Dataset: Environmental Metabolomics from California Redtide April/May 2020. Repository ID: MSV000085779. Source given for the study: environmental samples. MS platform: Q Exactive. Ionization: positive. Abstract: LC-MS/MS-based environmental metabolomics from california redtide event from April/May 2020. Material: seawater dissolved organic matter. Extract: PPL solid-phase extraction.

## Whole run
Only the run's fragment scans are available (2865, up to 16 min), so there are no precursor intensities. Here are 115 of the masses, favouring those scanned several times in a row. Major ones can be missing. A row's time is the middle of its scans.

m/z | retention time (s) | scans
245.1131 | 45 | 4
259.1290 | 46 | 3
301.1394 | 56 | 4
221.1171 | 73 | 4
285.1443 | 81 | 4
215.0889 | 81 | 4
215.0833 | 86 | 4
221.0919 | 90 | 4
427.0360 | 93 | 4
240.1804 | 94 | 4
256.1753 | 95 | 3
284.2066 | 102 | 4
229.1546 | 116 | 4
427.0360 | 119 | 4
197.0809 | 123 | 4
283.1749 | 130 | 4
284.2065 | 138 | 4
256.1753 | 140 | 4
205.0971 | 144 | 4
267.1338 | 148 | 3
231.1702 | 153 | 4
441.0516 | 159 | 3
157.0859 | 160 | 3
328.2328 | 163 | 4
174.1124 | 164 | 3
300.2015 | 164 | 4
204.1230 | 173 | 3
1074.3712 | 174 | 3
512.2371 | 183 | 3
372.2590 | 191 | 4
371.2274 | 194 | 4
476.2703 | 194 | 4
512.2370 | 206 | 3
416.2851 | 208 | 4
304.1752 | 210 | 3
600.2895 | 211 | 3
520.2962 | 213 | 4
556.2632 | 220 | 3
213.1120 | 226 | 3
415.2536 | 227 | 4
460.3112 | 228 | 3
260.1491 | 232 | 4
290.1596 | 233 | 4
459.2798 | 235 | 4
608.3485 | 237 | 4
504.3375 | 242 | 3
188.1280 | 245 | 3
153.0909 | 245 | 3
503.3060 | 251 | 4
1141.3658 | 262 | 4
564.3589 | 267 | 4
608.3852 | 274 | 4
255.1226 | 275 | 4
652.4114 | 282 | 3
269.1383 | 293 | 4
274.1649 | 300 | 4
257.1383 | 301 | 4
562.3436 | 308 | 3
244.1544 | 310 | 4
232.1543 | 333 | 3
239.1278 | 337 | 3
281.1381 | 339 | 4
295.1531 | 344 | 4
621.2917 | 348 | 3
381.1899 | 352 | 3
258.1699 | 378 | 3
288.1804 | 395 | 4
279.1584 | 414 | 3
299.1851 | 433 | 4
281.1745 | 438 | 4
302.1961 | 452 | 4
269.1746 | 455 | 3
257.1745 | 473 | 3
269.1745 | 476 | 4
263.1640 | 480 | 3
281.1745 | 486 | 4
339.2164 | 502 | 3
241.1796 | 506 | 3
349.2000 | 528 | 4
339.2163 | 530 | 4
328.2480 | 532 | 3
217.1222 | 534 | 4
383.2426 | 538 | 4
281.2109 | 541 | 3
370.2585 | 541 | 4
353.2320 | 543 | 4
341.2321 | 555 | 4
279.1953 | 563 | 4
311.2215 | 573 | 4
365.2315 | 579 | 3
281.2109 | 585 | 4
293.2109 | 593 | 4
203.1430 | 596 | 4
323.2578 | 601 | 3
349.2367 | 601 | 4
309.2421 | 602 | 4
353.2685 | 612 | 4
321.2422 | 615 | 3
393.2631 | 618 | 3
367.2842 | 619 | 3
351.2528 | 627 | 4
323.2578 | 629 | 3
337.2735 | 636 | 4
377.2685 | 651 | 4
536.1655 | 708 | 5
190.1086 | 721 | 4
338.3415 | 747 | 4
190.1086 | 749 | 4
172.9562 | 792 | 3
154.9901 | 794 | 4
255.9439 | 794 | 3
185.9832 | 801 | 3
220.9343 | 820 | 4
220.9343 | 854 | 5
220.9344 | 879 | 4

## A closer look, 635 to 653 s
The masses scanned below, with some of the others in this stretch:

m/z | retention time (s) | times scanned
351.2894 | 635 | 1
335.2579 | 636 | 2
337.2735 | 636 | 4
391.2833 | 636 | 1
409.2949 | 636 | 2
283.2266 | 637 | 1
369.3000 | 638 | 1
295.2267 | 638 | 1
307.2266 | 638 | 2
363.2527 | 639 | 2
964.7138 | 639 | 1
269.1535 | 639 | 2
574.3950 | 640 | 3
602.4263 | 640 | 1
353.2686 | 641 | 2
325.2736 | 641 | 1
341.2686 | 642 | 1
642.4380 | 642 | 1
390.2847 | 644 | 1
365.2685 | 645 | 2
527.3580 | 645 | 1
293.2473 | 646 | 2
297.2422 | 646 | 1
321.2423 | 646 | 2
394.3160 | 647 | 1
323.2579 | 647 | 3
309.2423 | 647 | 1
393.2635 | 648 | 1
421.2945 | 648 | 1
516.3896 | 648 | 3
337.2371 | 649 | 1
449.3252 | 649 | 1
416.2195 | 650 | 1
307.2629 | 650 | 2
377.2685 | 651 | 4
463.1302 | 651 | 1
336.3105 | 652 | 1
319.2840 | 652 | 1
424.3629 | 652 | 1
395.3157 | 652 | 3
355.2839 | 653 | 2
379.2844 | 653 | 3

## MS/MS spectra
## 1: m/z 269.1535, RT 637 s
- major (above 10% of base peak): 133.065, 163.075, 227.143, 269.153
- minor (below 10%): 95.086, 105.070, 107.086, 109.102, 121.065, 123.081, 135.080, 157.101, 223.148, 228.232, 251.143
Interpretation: Ion formula C18H21O2+; adduct and structure open.
Annotated peaks: 105.070: C8H9+ (loss of C10H12O2); 133.065: C9H9O+ (loss of C9H12O); 157.101: C12H13+ (loss of C6H8O2); 163.075: C10H11O2+ (loss of C8H10); 223.148: C17H19+ (loss of CH2O2); 227.143: C16H19O+ (loss of C2H2O); 269.153: precursor

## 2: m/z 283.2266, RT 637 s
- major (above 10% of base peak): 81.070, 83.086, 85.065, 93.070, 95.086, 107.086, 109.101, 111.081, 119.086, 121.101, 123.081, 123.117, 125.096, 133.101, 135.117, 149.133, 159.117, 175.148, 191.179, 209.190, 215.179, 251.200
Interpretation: Ion formula C17H31O3+; adduct and structure open.
Annotated peaks: 81.070: C6H9+; 83.086: C6H11+; 85.065: C5H9O+ (loss of C12H22O2); 93.070: C7H9+ (loss of C10H22O3); 95.086: C7H11+ (loss of C10H20O3); 107.086: C8H11+ (loss of C9H20O3); 109.101: C8H13+ (loss of C9H18O3); 111.081: C7H11O+ (loss of C10H20O2); 119.086: C9H11+; 125.096: C8H13O+ (loss of C9H18O2); 149.133: C11H17+ (loss of C6H14O3); 191.179: C14H23+ (loss of C3H8O3); 209.190: C14H25O+ (loss of C3H6O2); 215.179: C16H23+; 251.200: C16H27O2+ (loss of CH4O)

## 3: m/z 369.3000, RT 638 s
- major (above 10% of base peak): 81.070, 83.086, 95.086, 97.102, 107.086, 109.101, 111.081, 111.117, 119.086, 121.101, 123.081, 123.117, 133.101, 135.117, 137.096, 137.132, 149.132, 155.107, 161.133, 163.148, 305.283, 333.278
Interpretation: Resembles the [M+H]+ spectrum of FA 18:2 (m/z 281.2475); the precursor differs by +C4H8O2. 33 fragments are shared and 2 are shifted. That gives C22H40O4 ([M+H]+). The formula is firmer than the structure.
Annotated peaks: 81.070: C6H9+; 83.086: C6H11+; 95.086: C7H11+; 97.102: C7H13+; 107.086: C8H11+; 109.101: C8H13+; 111.081: C7H11O+; 111.117: C8H15+; 119.086: C9H11+; 137.132: C10H17+; 149.132: C11H17+; 155.107: C9H15O2+; 161.133: C12H17+; 163.148: C12H19+

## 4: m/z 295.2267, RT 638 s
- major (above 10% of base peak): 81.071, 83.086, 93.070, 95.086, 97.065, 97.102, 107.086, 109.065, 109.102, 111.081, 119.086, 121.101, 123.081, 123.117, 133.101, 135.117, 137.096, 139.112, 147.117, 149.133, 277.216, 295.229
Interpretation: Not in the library, but it fragments like FA 18:4 offset by +18.0106 = +H2O. (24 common, 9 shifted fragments) That gives C18H31O3+. Treat the relationship as a lead only.
Annotated peaks: 81.071: C6H9+; 83.086: C6H11+; 93.070: C7H9+; 95.086: C7H11+; 97.065: C6H9O+ (loss of C12H22O2); 97.102: C7H13+ (loss of C11H18O3); 107.086: C8H11+ (loss of C10H20O3); 109.065: C7H9O+ (loss of C11H22O2); 109.102: C8H13+ (loss of C10H18O3); 111.081: C7H11O+ (loss of C11H20O2); 119.086: C9H11+ (loss of C9H20O3); 139.112: C9H15O+ (loss of C9H16O2); 149.133: C11H17+ (loss of C7H14O3); 277.216: C18H29O2+ (loss of H2O); 295.229: precursor

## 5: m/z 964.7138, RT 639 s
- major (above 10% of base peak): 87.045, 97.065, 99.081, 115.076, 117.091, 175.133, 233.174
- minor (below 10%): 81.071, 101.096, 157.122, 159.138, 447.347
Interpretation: [M+NH4]+ of C48H98O17, probably CC(O)COC(C)COC(C)COC(C)COC(C)COC(C)COC(C)COC(C)COC(C)COC(C)COC(C)COC(C)COC(C)COC(C)COC(C)COC(C)CO. Class: Organooxygen compounds.
Annotated peaks: 81.071: C6H9+; 87.045: C4H7O2+; 97.065: C6H9O+; 99.081: C6H11O+; 101.096: C6H13O+; 115.076: C6H11O2+; 117.091: C6H13O2+; 157.122: C9H17O2+; 159.138: C9H19O2+; 175.133: C9H19O3+
Structure candidates for C48H98O17 [M+NH4]+, most likely first: CC(O)COC(C)COC(C)COC(C)COC(C)COC(C)COC(C)COC(C)COC(C)COC(C)COC(C)COC(C)COC(C)COC(C)COC(C)COC(C)CO 75%; something else 25%

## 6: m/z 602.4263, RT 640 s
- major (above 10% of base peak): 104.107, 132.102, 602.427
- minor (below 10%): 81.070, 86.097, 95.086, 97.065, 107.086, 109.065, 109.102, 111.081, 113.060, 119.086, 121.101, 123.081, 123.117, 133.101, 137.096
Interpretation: Tentative formulas, best first: C32H60NO9+ 0.78. Under C32H60NO9+: fragments: 109.102 C8H13+, 109.065 C7H9O+, 107.086 C8H11+, 97.065 C6H9O+, 95.086 C7H11+.

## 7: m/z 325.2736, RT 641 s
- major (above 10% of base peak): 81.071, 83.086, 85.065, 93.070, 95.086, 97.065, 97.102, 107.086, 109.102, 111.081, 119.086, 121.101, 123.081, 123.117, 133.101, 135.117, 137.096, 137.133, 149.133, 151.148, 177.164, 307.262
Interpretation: Ion formula C20H37O3+; adduct and structure open.
Annotated peaks: 81.071: C6H9+; 83.086: C6H11+; 85.065: C5H9O+; 93.070: C7H9+; 95.086: C7H11+; 97.065: C6H9O+; 97.102: C7H13+; 107.086: C8H11+; 109.102: C8H13+; 111.081: C7H11O+; 119.086: C9H11+; 137.133: C10H17+ (loss of C10H20O3); 149.133: C11H17+ (loss of C9H20O3); 151.148: C11H19+ (loss of C9H18O3); 177.164: C13H21+ (loss of C7H16O3)

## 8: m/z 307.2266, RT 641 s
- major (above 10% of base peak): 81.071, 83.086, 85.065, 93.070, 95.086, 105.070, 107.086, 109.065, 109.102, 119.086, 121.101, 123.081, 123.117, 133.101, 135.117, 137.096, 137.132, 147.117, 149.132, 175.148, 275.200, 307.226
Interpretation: Ion formula C19H31O3+; adduct and structure open.
Annotated peaks: 81.071: C6H9+; 83.086: C6H11+; 85.065: C5H9O+; 93.070: C7H9+; 95.086: C7H11+; 105.070: C8H9+; 107.086: C8H11+; 109.065: C7H9O+ (loss of C12H22O2); 109.102: C8H13+ (loss of C11H18O3); 119.086: C9H11+ (loss of C10H20O3); 137.132: C10H17+ (loss of C9H14O3); 149.132: C11H17+ (loss of C8H14O3); 175.148: C13H19+ (loss of C6H12O3); 307.226: precursor

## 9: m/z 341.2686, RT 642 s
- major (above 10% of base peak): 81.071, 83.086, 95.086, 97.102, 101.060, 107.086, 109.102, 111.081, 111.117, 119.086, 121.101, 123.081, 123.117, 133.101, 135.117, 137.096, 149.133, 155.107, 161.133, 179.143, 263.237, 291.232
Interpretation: C20H37O4+; most likely C20H36O4 as [M+H]+. No structure assigned.
Annotated peaks: 81.071: C6H9+; 83.086: C6H11+; 95.086: C7H11+; 97.102: C7H13+; 101.060: C5H9O2+; 107.086: C8H11+; 109.102: C8H13+; 111.081: C7H11O+; 111.117: C8H15+; 119.086: C9H11+; 149.133: C11H17+ (loss of C9H20O4); 155.107: C9H15O2+ (loss of C11H22O2); 161.133: C12H17+; 179.143: C12H19O+ (loss of C8H18O3); 263.237: C18H31O+ (loss of C2H6O3); 291.232: C19H31O2+

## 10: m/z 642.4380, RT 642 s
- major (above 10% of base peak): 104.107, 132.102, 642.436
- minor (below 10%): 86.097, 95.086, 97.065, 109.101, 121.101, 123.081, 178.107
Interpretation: Tentative composition C38H60NO7+.
Annotated peaks: 86.097: C5H12N+; 95.086: C7H11+; 104.107: C5H14NO+; 109.101: C8H13+; 132.102: C6H14NO2+; 178.107: C7H16NO4+; 642.436: precursor
Structure candidates for C38H59NO7 [M+H]+, most likely first: CCC=CCC=CCC=CCC=CCC=CCC=CCC=CCC=CCCC(=O)OCC(O)COC(OCC[N+](C)(C)C)C(=O)[O-] (in silico) 14%; something else 86%

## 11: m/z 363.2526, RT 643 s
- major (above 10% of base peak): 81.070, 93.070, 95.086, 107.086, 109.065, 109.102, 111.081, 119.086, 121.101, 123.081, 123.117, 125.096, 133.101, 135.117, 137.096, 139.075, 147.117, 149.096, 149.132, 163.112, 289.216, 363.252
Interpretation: Level 3: related to the [M+H]+ ion of 5-(1,2,4a,5-tetramethyl-7-oxo-3,4,8,8a-tetrahydro-2H-naphthalen-1-yl)-3-methylpentanoic acid, CC1=CC(=O)CC2C1(C)CCC(C)C2(C)CCC(C)CC(=O)O, with +C2H2O (+42.0106 Da). (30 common, 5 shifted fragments) Ion C22H35O4+, neutral C22H34O4. The scaffold is a hypothesis.
Annotated peaks: 81.070: C6H9+; 93.070: C7H9+; 95.086: C7H11+; 107.086: C8H11+; 109.065: C7H9O+; 109.102: C8H13+; 111.081: C7H11O+; 119.086: C9H11+; 125.096: C8H13O+; 149.132: C11H17+; 163.112: C11H15O+; 363.252: precursor

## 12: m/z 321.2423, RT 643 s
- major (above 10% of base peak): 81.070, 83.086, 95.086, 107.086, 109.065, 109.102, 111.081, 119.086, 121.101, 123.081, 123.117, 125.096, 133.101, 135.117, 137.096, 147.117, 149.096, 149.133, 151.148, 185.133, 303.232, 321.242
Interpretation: Ion formula C20H33O3+; adduct and structure open.
Annotated peaks: 81.070: C6H9+; 83.086: C6H11+; 95.086: C7H11+; 107.086: C8H11+; 109.065: C7H9O+; 109.102: C8H13+; 111.081: C7H11O+; 119.086: C9H11+; 125.096: C8H13O+ (loss of C12H20O2); 149.133: C11H17+ (loss of C9H16O3); 151.148: C11H19+ (loss of C9H14O3); 303.232: C20H31O2+ (loss of H2O); 321.242: precursor

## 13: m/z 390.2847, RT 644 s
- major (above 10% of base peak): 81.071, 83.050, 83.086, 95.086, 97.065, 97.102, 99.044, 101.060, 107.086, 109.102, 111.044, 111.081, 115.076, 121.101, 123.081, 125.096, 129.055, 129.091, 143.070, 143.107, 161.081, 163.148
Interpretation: C20H40NO6+; most likely C20H36O6 as [M+NH4]+. No structure assigned. Class: Fatty Acyls.
Annotated peaks: 81.071: C6H9+; 83.050: C5H7O+; 83.086: C6H11+; 95.086: C7H11+; 97.065: C6H9O+; 97.102: C7H13+; 99.044: C5H7O2+; 101.060: C5H9O2+; 107.086: C8H11+; 109.102: C8H13+; 111.044: C6H7O2+; 111.081: C7H11O+; 115.076: C6H11O2+; 125.096: C8H13O+; 129.055: C6H9O3+; 129.091: C7H13O2+; 143.070: C7H11O3+; 143.107: C8H15O2+; 161.081: C7H13O4+; 163.148: C12H19+

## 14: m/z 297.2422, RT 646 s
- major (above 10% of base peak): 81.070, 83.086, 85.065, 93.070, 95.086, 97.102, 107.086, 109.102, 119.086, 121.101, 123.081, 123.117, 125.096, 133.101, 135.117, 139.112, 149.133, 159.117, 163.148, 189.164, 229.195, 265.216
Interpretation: Ion formula C18H33O3+; adduct and structure open.
Annotated peaks: 81.070: C6H9+; 83.086: C6H11+; 85.065: C5H9O+; 93.070: C7H9+; 95.086: C7H11+; 97.102: C7H13+; 107.086: C8H11+ (loss of C10H22O3); 109.102: C8H13+ (loss of C10H20O3); 119.086: C9H11+; 125.096: C8H13O+ (loss of C10H20O2); 139.112: C9H15O+ (loss of C9H18O2); 149.133: C11H17+ (loss of C7H16O3); 159.117: C12H15+; 163.148: C12H19+ (loss of C6H14O3); 229.195: C17H25+; 265.216: C17H29O2+ (loss of CH4O)

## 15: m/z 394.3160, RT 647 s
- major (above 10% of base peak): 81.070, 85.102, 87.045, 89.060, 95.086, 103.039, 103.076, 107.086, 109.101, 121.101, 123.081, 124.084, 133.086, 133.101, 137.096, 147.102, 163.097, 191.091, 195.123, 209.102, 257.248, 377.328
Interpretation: C20H44NO6+; most likely C20H40O6 as [M+NH4]+. No structure assigned.
Annotated peaks: 81.070: C6H9+; 85.102: C6H13+; 87.045: C4H7O2+; 89.060: C4H9O2+; 95.086: C7H11+; 103.039: C4H7O3+; 103.076: C5H11O2+; 107.086: C8H11+; 109.101: C8H13+; 147.102: C7H15O3+; 163.097: C7H15O4+; 191.091: C8H15O5+; 195.123: C8H19O5+ (loss of C12H25NO); 209.102: C8H17O6+ (loss of C12H27N); 257.248: C16H33O2+ (loss of C4H11NO4)
Structure candidates for C20H40O6 [M+NH4]+, most likely first: 2-[2-[2-(2-dodecoxyethoxy)ethoxy]ethoxy]acetic acid, CCCCCCCCCCCCOCCOCCOCCOCC(=O)O 37%; something else 63%

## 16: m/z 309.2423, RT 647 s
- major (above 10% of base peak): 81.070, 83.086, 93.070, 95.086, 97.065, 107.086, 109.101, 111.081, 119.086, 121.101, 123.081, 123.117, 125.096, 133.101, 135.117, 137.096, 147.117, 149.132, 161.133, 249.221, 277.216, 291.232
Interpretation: Ion formula C19H33O3+; adduct and structure open.
Annotated peaks: 81.070: C6H9+; 83.086: C6H11+; 93.070: C7H9+; 95.086: C7H11+; 97.065: C6H9O+; 107.086: C8H11+; 109.101: C8H13+; 111.081: C7H11O+ (loss of C12H22O2); 119.086: C9H11+ (loss of C10H22O3); 125.096: C8H13O+ (loss of C11H20O2); 149.132: C11H17+ (loss of C8H16O3); 161.133: C12H17+ (loss of C7H16O3); 249.221: C17H29O+ (loss of C2H4O2); 277.216: C18H29O2+ (loss of CH4O); 291.232: C19H31O2+ (loss of H2O)

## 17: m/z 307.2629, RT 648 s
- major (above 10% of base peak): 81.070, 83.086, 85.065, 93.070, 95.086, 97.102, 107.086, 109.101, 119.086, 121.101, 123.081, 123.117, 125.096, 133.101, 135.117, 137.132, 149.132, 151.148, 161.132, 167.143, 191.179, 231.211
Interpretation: C20H35O2+; most likely C20H34O2 as [M+H]+. No structure assigned.
Annotated peaks: 81.070: C6H9+; 83.086: C6H11+; 85.065: C5H9O+; 93.070: C7H9+; 95.086: C7H11+; 97.102: C7H13+; 107.086: C8H11+; 109.101: C8H13+ (loss of C12H22O2); 119.086: C9H11+ (loss of C11H24O2); 125.096: C8H13O+ (loss of C12H22O); 137.132: C10H17+ (loss of C10H18O2); 149.132: C11H17+ (loss of C9H18O2); 151.148: C11H19+ (loss of C9H16O2); 161.132: C12H17+ (loss of C8H18O2); 167.143: C11H19O+ (loss of C9H16O); 191.179: C14H23+ (loss of C6H12O2); 231.211: C17H27+ (loss of C3H8O2)

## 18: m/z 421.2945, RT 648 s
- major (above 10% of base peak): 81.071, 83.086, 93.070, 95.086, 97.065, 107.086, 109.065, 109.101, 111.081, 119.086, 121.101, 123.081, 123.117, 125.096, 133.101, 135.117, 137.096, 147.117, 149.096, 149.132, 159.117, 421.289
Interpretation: Ion formula C25H41O5+; adduct and structure open.
Annotated peaks: 81.071: C6H9+; 83.086: C6H11+; 93.070: C7H9+; 95.086: C7H11+; 97.065: C6H9O+; 107.086: C8H11+; 109.065: C7H9O+; 109.101: C8H13+; 111.081: C7H11O+; 119.086: C9H11+; 125.096: C8H13O+; 149.132: C11H17+; 159.117: C12H15+

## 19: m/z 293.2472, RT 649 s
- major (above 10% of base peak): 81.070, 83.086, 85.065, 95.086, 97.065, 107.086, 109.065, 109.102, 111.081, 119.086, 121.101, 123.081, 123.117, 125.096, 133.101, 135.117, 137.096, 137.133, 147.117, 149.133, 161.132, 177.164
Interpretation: C19H33O2+; most likely C19H32O2 as [M+H]+. No structure assigned.
Annotated peaks: 81.070: C6H9+; 83.086: C6H11+; 85.065: C5H9O+; 95.086: C7H11+ (loss of C12H22O2); 97.065: C6H9O+ (loss of C13H24O); 107.086: C8H11+ (loss of C11H22O2); 109.065: C7H9O+ (loss of C12H24O); 109.102: C8H13+ (loss of C11H20O2); 111.081: C7H11O+ (loss of C12H22O); 119.086: C9H11+ (loss of C10H22O2); 125.096: C8H13O+ (loss of C11H20O); 137.133: C10H17+ (loss of C9H16O2); 149.133: C11H17+ (loss of C8H16O2); 161.132: C12H17+ (loss of C7H16O2); 177.164: C13H21+ (loss of C6H12O2)

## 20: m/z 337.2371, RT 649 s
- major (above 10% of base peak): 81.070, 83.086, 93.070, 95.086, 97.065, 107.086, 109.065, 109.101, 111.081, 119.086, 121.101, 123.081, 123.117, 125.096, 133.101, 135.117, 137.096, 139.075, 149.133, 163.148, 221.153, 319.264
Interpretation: Ion formula C20H33O4+; adduct and structure open.
Annotated peaks: 81.070: C6H9+; 83.086: C6H11+; 93.070: C7H9+; 95.086: C7H11+; 97.065: C6H9O+; 107.086: C8H11+; 109.065: C7H9O+; 109.101: C8H13+; 111.081: C7H11O+; 119.086: C9H11+; 125.096: C8H13O+; 139.075: C8H11O2+ (loss of C12H22O2); 149.133: C11H17+ (loss of C9H16O4); 163.148: C12H19+ (loss of C8H14O4); 221.153: C14H21O2+ (loss of C6H12O2)

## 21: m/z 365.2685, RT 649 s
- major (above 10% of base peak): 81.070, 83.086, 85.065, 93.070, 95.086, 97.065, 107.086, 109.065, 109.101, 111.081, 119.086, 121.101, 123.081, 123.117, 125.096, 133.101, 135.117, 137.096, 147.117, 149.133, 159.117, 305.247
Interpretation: Ion formula C22H37O4+; adduct and structure open.
Annotated peaks: 81.070: C6H9+; 83.086: C6H11+; 85.065: C5H9O+; 93.070: C7H9+; 95.086: C7H11+; 97.065: C6H9O+; 107.086: C8H11+; 109.065: C7H9O+; 109.101: C8H13+; 111.081: C7H11O+; 119.086: C9H11+; 125.096: C8H13O+; 149.133: C11H17+; 159.117: C12H15+

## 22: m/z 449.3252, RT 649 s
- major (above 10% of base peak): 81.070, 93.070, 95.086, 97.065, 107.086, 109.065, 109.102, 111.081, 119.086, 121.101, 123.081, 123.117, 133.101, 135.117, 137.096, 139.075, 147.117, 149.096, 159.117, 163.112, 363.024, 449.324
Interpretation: Ion formula C27H45O5+; adduct and structure open. Another ion of the same compound would help confirm this.
Annotated peaks: 81.070: C6H9+; 93.070: C7H9+; 95.086: C7H11+; 97.065: C6H9O+; 107.086: C8H11+; 109.065: C7H9O+; 109.102: C8H13+; 111.081: C7H11O+; 119.086: C9H11+; 139.075: C8H11O2+; 159.117: C12H15+; 163.112: C11H15O+; 449.324: precursor

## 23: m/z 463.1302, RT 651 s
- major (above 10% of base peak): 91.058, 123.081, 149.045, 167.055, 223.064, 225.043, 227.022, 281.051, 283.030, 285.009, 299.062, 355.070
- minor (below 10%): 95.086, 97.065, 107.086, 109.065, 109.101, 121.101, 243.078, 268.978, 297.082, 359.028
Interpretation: Level 2: C23H25F3N2O5S | [M+H-2H2O]+ | CC1CN(c2ccc(OC(F)(F)F)cc2)CC(C)N1S(=O)(=O)c1cccc2c1CC(C(=O)O)C2.
Annotated peaks: 91.058: C4H11S+; 281.051: C16H11NO2S+•; 283.030: C15H9NO3S+•; 299.062: C16H13NO3S+•; 355.070: C19H10F3N2O2+

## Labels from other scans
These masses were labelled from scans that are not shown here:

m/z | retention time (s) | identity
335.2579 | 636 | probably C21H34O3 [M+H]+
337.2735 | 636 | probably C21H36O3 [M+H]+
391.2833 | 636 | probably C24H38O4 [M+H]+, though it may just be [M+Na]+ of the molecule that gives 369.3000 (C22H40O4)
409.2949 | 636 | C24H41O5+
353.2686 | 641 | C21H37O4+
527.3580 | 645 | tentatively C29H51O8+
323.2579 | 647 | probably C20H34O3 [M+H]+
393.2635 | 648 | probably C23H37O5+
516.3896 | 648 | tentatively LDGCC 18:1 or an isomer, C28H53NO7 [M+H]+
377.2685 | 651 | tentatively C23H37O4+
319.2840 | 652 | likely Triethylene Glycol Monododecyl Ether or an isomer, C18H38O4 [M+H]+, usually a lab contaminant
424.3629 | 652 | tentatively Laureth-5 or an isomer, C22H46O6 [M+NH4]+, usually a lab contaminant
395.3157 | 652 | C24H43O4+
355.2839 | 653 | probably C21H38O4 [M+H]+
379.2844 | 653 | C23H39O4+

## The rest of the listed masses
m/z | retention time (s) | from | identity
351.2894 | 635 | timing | probably [M+H-H2O]+ of the molecule that gives 369.3000 (C22H40O4)
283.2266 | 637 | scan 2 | C17H31O3+
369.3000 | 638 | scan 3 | probably C22H40O4 [M+H]+
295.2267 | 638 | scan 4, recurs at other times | C18H31O3+ (perhaps background, or a peak's tail)
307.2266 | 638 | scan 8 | C19H31O3+
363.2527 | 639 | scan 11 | probably C22H34O4 [M+H]+
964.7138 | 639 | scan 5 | likely CC(O)COC(C)COC(C)COC(C)COC(C)COC(C)COC(C)COC(C)COC(C)COC(C)COC(C)COC(C)COC(C)COC(C)COC(C)COC(C)CO, C48H98O17 [M+NH4]+, usually a lab contaminant
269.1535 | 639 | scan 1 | C18H21O2+
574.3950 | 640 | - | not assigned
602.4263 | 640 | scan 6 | not assigned
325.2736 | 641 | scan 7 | C20H37O3+
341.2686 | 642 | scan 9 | probably C20H36O4 [M+H]+
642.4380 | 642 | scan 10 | tentatively C38H60NO7+
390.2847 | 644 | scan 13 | probably C20H36O6 [M+NH4]+
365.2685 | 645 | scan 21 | C22H37O4+
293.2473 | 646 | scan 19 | probably C19H32O2 [M+H]+
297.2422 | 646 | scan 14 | C18H33O3+
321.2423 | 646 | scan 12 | C20H33O3+
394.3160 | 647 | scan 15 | probably C20H40O6 [M+NH4]+
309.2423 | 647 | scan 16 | C19H33O3+
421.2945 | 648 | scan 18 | C25H41O5+
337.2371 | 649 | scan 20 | C20H33O4+
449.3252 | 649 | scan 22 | probably C27H45O5+
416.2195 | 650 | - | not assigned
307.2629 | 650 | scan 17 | probably C20H34O2 [M+H]+
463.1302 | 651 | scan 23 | putatively CC1CN(c2ccc(OC(F)(F)F)cc2)CC(C)N1S(=O)(=O)c1cccc2c1CC(C(=O)O)C2, C23H25F3N2O5S [M+H-2H2O]+
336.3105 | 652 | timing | probably [M+NH4]+ of the molecule that gives 319.2840 (likely Triethylene Glycol Monododecyl Ether or an isomer), usually a lab contaminant

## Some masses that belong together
- At 638 s, 2 masses probably come from one molecule, C22H40O4: 369.3000 [M+H]+ and 351.2894 [M+H-H2O]+.
- At 652 s, 2 masses probably come from one molecule, likely Triethylene Glycol Monododecyl Ether or an isomer (C18H38O4), usually a lab contaminant: 319.2840 [M+H]+ and 336.3105 [M+NH4]+.